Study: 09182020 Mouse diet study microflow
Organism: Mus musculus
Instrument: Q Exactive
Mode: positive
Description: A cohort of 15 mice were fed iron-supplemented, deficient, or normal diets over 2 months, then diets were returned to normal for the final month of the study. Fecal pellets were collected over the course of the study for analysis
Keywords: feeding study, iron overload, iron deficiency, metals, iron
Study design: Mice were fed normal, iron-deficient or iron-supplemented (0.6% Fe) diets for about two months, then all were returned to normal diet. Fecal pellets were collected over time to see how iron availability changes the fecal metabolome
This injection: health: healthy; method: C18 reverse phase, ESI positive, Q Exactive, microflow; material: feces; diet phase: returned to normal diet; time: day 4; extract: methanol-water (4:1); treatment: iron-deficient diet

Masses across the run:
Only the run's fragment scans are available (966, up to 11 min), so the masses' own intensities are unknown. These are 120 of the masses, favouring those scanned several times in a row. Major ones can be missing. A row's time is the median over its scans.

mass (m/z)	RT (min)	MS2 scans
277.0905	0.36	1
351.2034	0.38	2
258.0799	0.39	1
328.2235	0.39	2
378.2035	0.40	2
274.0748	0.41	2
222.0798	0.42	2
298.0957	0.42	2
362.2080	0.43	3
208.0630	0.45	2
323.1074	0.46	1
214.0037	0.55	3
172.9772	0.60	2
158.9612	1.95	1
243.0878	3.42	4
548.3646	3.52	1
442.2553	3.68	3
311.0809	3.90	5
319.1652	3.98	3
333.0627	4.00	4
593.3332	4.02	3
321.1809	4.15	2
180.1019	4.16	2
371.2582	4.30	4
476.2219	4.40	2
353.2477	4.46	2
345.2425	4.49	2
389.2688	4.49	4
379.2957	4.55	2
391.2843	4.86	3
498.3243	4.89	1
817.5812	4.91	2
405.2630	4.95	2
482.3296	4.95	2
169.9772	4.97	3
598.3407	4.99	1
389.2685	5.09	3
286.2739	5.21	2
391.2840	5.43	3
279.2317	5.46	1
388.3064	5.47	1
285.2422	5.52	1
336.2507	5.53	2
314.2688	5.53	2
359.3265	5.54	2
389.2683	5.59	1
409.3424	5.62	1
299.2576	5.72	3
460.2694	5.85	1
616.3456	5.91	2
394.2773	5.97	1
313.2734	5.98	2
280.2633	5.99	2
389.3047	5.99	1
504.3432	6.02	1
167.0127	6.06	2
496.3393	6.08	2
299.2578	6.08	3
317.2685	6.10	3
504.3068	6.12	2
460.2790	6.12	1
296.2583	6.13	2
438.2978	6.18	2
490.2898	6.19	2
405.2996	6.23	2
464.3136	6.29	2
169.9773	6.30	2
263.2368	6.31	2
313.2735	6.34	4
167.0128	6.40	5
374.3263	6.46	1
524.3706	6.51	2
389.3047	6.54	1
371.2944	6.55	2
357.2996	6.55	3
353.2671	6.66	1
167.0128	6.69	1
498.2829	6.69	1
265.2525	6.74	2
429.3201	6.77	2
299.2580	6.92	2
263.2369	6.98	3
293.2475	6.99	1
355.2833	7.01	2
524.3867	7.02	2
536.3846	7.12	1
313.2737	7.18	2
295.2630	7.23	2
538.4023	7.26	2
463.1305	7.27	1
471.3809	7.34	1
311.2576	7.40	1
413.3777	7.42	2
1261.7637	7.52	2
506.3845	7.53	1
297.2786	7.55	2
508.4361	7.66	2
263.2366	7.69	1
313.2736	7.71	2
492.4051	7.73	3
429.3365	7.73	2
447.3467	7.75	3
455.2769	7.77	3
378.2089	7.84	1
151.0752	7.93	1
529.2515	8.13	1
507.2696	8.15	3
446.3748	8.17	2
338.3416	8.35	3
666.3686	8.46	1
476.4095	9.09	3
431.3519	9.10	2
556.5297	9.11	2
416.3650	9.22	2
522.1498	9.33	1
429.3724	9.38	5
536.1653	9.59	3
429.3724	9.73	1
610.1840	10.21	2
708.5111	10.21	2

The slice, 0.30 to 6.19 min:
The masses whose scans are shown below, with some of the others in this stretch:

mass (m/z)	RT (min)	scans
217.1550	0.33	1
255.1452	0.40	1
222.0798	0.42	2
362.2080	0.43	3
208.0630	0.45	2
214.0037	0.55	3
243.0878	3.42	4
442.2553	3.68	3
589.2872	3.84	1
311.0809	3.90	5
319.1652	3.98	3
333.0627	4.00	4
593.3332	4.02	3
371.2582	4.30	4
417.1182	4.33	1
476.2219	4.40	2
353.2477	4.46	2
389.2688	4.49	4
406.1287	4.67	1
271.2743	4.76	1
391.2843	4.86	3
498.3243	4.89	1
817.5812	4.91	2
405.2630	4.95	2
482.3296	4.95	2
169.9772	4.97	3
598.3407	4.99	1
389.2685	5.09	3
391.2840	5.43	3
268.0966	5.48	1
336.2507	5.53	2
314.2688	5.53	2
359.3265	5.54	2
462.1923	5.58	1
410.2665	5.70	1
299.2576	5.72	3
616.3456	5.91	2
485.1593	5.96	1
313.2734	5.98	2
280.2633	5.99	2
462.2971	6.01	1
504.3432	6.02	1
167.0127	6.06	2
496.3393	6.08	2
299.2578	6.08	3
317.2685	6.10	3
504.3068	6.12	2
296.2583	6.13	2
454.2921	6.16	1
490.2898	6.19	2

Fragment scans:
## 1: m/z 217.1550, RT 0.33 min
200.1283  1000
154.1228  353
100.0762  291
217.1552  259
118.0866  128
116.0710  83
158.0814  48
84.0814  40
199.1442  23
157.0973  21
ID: C10H21N2O3+; most likely C10H20N2O3 as [M+H]+. No structure assigned. Estimated probability 0.99. Class: Carboxylic acids and derivatives.
Candidates for C10H20N2O3 [M+H]+, with the chance of each: 2-(5-aminopentanoylamino)-3-methylbutanoic acid, CC(C)C(NC(=O)CCCCN)C(=O)O (15%) | something else (85%)

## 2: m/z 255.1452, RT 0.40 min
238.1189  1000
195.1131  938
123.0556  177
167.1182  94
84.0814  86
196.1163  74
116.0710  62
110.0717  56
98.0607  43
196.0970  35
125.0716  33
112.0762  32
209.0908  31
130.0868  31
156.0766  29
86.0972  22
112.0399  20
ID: C11H19N4O3+; most likely C11H18N4O3 as [M+H]+. No structure assigned. Estimated probability 0.75.
Candidates for C11H18N4O3 [M+H]+, with the chance of each: NC(=O)NCCCC1NC(=O)C2CCCN2C1=O (in silico) (22%) | something else (78%)

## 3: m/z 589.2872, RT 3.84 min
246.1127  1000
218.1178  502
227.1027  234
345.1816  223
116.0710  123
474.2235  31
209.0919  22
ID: Tentative composition C29H41N4O9+. Estimated probability 0.69.

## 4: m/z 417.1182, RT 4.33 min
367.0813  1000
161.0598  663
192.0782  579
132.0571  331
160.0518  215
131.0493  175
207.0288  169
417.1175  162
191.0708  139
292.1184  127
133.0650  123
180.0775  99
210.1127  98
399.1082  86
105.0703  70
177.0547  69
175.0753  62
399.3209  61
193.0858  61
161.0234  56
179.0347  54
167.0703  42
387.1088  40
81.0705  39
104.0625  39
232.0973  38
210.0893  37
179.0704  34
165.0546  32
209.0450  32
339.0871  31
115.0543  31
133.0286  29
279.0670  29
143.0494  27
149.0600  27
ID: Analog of Cleomiscosin A (COc1cc(C2Oc3c(OC)cc4ccc(=O)oc4c3OC2CO)ccc1O); mass difference +30.0106, +CH2O. Likely C21H20O9, observed as [M+H]+. The scaffold is a hypothesis.

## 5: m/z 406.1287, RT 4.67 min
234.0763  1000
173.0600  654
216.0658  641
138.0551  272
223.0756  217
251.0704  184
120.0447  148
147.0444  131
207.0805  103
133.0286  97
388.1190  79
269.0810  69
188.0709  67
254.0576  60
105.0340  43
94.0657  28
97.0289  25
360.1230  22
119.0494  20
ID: Assigned product ions: 234.0763 C12H12NO4+, 173.0600 C11H9O2+. C23H20NO6+; most likely C23H19NO6 as [M+H]+. No structure assigned. Estimated probability 0.87. Class: Benzene and substituted derivatives.

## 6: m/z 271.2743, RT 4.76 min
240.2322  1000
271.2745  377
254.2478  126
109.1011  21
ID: Precursor loses NH3 to 254.2478, CH5N to 240.2322. [M+H]+ of C16H34N2O; a weak lead is N-[3-(methylamino)propyl]dodecanamide, CCCCCCCCCCCC(=O)NCCCNC or something close to it. Estimated probability 0.67.

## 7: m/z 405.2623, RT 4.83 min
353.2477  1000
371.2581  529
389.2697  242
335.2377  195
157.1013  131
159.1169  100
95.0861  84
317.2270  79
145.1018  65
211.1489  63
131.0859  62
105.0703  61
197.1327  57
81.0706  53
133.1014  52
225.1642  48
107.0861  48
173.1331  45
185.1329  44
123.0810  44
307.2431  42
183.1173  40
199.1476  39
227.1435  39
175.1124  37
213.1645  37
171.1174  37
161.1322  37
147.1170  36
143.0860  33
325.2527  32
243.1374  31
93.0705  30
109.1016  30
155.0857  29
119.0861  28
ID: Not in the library, but it fragments like a known compound (CC(CCC(=O)OCC#CCO)C1CCC2C3C(O)CC4CC(O)CCC4(C)C3CC(=O)C12C) offset by -70.0419 = -C4H6O. So [M+H]+ of C24H36O5. The formula is firmer than the structure.

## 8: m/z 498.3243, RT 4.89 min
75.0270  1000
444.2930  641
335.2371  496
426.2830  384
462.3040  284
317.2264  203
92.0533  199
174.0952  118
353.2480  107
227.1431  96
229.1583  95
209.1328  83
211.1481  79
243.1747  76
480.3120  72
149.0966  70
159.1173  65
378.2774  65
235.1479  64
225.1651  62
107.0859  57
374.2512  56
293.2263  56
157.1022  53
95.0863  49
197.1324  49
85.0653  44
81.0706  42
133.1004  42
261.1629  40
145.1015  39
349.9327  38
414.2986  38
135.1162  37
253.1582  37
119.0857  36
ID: Assigned ions: 462.3040 C27H44NO3S+, 444.2930 C27H42NO2S+, 426.2830 C27H40NOS+, 335.2371 C24H31O+, 317.2264 C24H29+, 75.0270 C3H7S+. C27H48NO5S+; most likely C27H47NO5S as [M+H]+. No structure assigned. Estimated probability 0.95. Class: Steroids and steroid derivatives.
Candidates for C27H47NO5S [M+H]+, with the chance of each: CSCCNC(=O)CCC(C)C1CCC2C3C(O)C(O)C4CC(O)CCC4(C)C3CC(O)C12C (in silico) (14%) | CSCCNC(=O)CCC(C)C1CCC2C3C(O)CC4(O)CC(O)CCC4(C)C3CC(O)C12C (in silico) (3%) | something else (83%)

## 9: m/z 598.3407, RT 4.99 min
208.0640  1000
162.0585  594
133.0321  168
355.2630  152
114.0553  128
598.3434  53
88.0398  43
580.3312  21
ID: Fragment formulas: 355.2630 C24H35O2+, 208.0640 C7H14NO4S+, 162.0585 C6H12NO2S+, 133.0321 C5H9O2S+, 114.0553 C5H8NO2+, 88.0398 C3H6NO2+. C31H52NO8S+; most likely C31H51NO8S as [M+H]+. No structure assigned. Estimated probability 0.99. Class: Steroids and steroid derivatives.
Candidates for C31H51NO8S [M+H]+, with the chance of each: CSCCC(NCC(=O)OC1CCC2(C)C(C1)CC(O)C1C2CC(O)C2(C)C(C(C)CCC(=O)O)CCC12)C(=O)O (in silico) (17%) | something else (83%)

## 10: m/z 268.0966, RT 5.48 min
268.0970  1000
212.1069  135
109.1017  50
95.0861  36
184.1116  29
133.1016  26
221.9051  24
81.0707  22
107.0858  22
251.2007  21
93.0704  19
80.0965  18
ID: Assigned ions: 212.1069 C14H14NO+, 184.1116 C13H14N+, 81.0707 C6H9+. Ion formula C16H14NO3+; adduct and structure open. Estimated probability 1.00. Class: Coumarins and derivatives. Possibly formed in the source.

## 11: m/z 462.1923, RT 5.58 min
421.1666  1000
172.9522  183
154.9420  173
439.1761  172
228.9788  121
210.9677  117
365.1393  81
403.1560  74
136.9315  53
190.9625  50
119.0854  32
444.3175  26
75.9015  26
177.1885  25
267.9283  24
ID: Formula candidates: C22H33NNaO6S+ 0.21.

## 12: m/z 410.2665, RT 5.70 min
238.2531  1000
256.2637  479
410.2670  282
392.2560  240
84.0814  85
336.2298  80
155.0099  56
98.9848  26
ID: Fragments: 392.2560 C19H39NO5P+, 256.2637 C16H34NO+, 238.2531 C16H32N+, 84.0814 C5H10N+. [M+H]+ of LPE O-14:1, C19H40NO6P. Estimated probability 0.93.

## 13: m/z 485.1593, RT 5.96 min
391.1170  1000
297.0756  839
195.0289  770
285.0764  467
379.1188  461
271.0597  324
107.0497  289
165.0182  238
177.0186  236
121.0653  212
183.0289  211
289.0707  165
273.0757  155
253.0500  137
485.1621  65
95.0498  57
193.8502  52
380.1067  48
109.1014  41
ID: Fragments: 297.0756 C17H13O5+, 195.0289 C9H7O5+. C29H25O7+; most likely C29H24O7 as [M+H]+. No structure assigned. Estimated probability 1.00. Class: Diarylheptanoids.

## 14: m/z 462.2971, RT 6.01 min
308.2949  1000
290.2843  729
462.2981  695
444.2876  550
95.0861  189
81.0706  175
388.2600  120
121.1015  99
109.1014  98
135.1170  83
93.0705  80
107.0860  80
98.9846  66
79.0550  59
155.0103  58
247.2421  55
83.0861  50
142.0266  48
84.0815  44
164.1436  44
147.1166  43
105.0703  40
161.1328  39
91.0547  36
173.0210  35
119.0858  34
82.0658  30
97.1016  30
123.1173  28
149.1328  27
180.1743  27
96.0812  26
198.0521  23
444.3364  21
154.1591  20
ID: Precursor loses H2O to 444.2876. Likely the lipid LPE O-18:3 (C23H44NO6P, [M+H]+). Estimated probability 0.83.

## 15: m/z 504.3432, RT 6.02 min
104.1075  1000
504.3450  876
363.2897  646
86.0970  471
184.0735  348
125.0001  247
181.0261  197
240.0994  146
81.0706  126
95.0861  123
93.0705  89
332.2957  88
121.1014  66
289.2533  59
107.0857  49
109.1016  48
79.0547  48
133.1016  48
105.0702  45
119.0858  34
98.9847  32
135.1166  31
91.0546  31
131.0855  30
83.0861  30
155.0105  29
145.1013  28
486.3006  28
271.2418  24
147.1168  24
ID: C26H51NO6P+; most likely C26H50NO6P as [M+H]+. No structure assigned. Estimated probability 0.89. Class: Glycerophospholipids.

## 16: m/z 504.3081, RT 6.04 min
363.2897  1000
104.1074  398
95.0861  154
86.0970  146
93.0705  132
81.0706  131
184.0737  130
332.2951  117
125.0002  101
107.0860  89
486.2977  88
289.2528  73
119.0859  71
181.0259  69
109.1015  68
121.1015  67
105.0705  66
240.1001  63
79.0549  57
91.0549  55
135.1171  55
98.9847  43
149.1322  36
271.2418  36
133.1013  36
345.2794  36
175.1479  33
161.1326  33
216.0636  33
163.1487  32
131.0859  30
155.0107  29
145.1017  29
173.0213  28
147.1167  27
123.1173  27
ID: Fragment formulas: 363.2897 C23H39O3+, 104.1074 C5H14NO+. Ion formula C25H47NO7P+; adduct and structure open. Estimated probability 1.00. Class: Glycerophospholipids.

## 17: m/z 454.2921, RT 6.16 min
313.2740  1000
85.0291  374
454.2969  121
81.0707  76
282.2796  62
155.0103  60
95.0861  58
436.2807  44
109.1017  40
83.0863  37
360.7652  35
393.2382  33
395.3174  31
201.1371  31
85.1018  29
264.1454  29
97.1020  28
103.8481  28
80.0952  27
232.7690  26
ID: Level 3: LPE 16:0 | C21H44NO7P | [M+H]+.

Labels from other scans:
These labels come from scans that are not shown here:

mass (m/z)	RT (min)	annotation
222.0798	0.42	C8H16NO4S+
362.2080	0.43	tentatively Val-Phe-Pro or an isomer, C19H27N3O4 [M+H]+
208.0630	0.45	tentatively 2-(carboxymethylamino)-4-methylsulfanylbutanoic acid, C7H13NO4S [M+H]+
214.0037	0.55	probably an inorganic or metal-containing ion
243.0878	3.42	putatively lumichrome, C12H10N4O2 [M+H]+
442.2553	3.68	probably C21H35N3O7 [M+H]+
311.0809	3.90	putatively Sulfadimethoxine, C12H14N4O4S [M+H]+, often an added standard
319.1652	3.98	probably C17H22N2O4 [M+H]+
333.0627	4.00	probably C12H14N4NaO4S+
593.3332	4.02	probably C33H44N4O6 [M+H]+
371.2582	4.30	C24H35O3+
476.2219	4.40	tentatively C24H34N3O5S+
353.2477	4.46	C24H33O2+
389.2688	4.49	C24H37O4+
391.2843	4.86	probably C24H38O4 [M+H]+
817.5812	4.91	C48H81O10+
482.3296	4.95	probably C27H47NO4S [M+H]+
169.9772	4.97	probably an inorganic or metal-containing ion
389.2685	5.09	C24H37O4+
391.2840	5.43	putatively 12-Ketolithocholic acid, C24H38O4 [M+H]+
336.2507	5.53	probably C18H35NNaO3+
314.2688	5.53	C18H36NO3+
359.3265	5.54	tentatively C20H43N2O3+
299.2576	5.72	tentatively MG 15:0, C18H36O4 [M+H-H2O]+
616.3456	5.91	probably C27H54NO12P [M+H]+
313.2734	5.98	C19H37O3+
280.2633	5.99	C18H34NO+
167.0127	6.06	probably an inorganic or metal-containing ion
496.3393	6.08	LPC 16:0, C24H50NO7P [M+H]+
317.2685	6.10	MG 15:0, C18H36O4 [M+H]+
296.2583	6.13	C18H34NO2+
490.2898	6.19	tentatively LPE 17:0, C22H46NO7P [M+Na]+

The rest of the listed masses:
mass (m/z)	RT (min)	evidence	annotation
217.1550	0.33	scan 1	probably C10H20N2O3 [M+H]+
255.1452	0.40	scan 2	probably C11H18N4O3 [M+H]+
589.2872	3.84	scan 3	tentatively C29H41N4O9+
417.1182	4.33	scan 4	probably C21H20O9 [M+H]+
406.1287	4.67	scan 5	probably C23H19NO6 [M+H]+
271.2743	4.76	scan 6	tentatively N-[3-(methylamino)propyl]dodecanamide or an isomer, C16H34N2O [M+H]+, usually a lab contaminant
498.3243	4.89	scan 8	probably C27H47NO5S [M+H]+
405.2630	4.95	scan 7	probably C24H36O5 [M+H]+
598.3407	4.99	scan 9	probably C31H51NO8S [M+H]+
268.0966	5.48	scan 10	C16H14NO3+
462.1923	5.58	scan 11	not assigned
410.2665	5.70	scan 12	LPE O-14:1, C19H40NO6P [M+H]+
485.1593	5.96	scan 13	probably C29H24O7 [M+H]+
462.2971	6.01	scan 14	likely LPE O-18:3, C23H44NO6P [M+H]+
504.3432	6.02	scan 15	probably C26H50NO6P [M+H]+
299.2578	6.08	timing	probably [M+H-H2O]+ of the molecule that gives 317.2685 (MG 15:0)
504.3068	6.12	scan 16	C25H47NO7P+
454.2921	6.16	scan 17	LPE 16:0, C21H44NO7P [M+H]+

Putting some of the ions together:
- At 6.10 min, 2 masses probably come from one molecule, MG 15:0 (C18H36O4): 317.2685 [M+H]+ and 299.2578 [M+H-H2O]+.